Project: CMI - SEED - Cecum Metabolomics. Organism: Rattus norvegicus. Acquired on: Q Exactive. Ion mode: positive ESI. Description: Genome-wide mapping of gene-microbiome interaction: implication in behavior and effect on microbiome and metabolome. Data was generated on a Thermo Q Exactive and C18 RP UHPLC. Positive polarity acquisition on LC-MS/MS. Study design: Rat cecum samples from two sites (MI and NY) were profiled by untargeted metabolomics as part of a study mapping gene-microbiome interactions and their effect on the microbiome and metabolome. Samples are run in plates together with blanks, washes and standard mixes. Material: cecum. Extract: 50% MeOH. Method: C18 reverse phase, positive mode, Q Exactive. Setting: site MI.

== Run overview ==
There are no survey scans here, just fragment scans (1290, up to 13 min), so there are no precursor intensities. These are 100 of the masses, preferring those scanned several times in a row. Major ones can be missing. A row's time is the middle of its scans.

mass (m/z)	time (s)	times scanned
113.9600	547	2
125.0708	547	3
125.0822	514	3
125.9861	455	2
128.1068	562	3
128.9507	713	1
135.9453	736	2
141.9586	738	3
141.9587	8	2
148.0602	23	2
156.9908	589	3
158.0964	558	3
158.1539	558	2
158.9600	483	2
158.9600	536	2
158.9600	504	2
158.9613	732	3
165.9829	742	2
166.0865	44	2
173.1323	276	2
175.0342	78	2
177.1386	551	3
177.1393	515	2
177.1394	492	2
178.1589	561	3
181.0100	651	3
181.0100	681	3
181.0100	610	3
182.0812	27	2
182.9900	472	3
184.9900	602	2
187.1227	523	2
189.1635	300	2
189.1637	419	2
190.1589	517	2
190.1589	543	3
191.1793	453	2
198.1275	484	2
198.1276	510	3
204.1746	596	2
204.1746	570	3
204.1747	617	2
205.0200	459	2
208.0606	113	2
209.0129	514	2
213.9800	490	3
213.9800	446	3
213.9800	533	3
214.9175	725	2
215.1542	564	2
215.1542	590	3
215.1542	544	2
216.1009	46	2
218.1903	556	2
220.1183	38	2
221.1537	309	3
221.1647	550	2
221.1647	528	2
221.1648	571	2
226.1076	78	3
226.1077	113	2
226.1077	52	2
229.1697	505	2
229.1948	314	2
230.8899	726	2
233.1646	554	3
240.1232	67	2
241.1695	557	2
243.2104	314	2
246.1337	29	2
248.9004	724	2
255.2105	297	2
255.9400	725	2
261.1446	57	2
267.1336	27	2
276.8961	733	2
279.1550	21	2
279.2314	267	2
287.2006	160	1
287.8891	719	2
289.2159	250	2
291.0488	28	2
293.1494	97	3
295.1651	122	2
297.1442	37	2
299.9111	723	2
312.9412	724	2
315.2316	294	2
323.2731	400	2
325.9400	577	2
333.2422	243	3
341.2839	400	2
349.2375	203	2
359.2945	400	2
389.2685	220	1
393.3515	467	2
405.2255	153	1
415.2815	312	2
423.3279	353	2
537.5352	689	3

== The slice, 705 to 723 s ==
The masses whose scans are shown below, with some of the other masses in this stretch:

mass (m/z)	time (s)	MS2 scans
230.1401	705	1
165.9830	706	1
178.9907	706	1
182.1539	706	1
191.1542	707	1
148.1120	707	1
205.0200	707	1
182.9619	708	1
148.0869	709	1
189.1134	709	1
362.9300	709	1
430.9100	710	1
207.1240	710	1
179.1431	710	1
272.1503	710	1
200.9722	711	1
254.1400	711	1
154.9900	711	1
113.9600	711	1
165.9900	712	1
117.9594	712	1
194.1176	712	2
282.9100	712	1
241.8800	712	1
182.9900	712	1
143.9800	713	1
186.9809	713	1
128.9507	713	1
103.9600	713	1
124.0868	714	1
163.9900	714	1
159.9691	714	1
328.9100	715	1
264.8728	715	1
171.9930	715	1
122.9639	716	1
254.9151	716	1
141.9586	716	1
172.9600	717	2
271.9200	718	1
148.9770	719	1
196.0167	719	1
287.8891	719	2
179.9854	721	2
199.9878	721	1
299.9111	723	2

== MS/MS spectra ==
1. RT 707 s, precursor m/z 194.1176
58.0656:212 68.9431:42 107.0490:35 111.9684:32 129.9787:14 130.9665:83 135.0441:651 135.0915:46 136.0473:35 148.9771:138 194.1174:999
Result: C11H16NO2+; most likely C11H15NO2 as [M+H]+. No structure assigned. This scan alone may not settle the call.
Peak formulas, by exact mass:
- 194.1174: precursor
- 135.0441: C8H7O2+ (loss of C3H9N)
- 107.0490: C7H7O+ (loss of C4H9NO)
- 58.0656: C3H8N+ (loss of C8H8O2)
Candidates for C11H15NO2 [M+H]+, with the chance of each:
- 0.29 Butyl 4-aminobenzoate, CCCCOC(=O)c1ccc(N)cc1
- 0.04 pentyl pyridine-4-carboxylate, CCCCCOC(=O)c1ccncc1
- 0.67 not listed

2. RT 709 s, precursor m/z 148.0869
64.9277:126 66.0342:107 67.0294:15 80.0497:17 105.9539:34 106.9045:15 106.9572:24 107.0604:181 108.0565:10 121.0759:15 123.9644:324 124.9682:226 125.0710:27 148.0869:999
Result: Ion formula C8H10N3+; adduct and structure open.

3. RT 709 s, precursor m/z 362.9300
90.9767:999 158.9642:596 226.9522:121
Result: Likely salt cluster ion.

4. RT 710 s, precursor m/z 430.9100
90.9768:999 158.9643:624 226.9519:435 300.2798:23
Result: Likely salt cluster ion.

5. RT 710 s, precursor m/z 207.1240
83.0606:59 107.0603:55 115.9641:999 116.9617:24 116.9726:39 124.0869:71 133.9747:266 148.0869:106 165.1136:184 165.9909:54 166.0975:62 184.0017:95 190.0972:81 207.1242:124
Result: Ion formula C10H15N4O+; adduct and structure open. This scan alone may not settle the call. Some main peaks are unassigned, so the spectrum may be mixed.

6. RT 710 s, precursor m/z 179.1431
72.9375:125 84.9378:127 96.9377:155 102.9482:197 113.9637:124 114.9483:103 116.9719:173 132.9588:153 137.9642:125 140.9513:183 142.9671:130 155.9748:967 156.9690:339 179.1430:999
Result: Likely inorganic or metal-containing ion.

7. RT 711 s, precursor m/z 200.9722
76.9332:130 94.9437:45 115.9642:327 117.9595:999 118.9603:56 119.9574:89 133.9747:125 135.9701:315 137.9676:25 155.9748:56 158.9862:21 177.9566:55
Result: Likely inorganic or metal-containing ion.

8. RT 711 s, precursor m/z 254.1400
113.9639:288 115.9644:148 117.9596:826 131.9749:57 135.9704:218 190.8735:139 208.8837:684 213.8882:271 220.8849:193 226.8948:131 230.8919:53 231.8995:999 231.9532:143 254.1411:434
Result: Ion formula probably C14H16N5+. This ion alone may not settle the call. Some main peaks are unassigned, so the spectrum may be mixed.

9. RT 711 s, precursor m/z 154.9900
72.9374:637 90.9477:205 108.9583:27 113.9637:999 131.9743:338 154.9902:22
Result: Likely inorganic or metal-containing ion.

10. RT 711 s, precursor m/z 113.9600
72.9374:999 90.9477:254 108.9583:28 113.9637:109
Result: Likely inorganic or metal-containing ion.

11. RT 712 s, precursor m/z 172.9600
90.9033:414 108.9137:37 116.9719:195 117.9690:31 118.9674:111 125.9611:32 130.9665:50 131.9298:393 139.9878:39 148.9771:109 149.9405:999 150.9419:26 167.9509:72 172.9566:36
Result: Likely inorganic or metal-containing ion.

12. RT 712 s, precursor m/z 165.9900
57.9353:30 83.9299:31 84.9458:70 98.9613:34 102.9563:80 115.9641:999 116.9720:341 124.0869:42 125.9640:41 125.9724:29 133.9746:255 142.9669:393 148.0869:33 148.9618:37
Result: Likely inorganic or metal-containing ion.

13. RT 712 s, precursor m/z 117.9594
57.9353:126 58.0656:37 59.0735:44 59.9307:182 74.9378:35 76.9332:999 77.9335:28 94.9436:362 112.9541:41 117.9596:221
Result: Likely inorganic or metal-containing ion.

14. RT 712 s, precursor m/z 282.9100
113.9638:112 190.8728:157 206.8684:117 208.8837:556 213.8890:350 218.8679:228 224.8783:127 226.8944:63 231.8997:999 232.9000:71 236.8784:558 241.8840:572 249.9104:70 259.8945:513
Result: Likely inorganic or metal-containing ion.

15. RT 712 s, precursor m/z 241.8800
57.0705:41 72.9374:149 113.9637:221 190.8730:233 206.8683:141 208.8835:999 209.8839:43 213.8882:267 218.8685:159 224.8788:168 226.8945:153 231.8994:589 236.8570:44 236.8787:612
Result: Likely inorganic or metal-containing ion.

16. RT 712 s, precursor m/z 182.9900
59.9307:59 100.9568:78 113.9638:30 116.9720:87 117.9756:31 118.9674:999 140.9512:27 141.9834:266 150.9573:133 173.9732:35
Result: Likely inorganic or metal-containing ion.

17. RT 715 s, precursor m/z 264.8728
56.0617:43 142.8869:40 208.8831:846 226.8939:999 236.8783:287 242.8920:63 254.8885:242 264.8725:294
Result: Likely inorganic or metal-containing ion.

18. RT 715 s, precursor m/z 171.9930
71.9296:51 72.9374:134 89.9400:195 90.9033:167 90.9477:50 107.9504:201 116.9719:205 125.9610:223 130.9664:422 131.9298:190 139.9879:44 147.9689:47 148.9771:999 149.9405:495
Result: Likely inorganic or metal-containing ion.

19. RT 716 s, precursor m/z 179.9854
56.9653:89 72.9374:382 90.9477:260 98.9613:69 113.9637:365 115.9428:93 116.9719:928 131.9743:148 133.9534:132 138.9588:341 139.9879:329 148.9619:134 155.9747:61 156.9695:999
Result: Likely iron adduct ion: FeC5H6N3O+.

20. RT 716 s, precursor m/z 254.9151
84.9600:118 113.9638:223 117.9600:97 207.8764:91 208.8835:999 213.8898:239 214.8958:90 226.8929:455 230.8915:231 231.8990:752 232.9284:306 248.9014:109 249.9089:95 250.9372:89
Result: Likely inorganic or metal-containing ion.

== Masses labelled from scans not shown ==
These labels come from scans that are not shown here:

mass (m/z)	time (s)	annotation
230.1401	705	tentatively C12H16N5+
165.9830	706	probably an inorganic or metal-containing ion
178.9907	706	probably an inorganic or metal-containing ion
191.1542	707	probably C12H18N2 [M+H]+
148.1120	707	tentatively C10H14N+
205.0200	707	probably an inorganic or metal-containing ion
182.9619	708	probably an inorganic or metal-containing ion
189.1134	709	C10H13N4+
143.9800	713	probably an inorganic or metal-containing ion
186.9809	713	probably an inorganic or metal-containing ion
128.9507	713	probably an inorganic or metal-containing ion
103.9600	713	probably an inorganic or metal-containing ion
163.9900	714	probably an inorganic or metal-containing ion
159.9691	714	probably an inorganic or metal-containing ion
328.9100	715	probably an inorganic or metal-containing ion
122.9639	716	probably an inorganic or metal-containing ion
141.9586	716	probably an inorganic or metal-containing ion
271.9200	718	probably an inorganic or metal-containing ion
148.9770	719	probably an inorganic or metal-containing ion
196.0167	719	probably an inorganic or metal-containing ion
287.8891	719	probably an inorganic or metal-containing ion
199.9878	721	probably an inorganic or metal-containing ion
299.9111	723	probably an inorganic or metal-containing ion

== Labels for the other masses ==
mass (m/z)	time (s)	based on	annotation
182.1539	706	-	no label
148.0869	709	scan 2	probably C8H10N3+
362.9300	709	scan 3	probably a salt cluster ion
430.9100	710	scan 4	probably a salt cluster ion
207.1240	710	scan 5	probably C10H15N4O+ (the spectrum may be mixed)
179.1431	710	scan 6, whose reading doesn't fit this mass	no label
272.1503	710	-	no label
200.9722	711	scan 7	probably an inorganic or metal-containing ion
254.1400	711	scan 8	tentatively C14H16N5+ (the spectrum may be mixed)
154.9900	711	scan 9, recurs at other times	probably an inorganic or metal-containing ion (perhaps background, or a peak's tail)
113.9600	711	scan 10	probably an inorganic or metal-containing ion
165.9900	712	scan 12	probably an inorganic or metal-containing ion
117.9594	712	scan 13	probably an inorganic or metal-containing ion
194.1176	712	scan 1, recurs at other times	probably C11H15NO2 [M+H]+ (perhaps background, or a peak's tail)
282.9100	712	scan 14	probably an inorganic or metal-containing ion
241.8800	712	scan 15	probably an inorganic or metal-containing ion
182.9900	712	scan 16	probably an inorganic or metal-containing ion
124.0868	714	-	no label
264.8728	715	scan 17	probably an inorganic or metal-containing ion
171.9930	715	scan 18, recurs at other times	probably an inorganic or metal-containing ion (perhaps background, or a peak's tail)
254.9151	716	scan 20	probably an inorganic or metal-containing ion
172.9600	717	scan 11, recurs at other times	probably an inorganic or metal-containing ion (perhaps background, or a peak's tail)
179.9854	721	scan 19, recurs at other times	probably an iron adduct ion (perhaps background, or a peak's tail)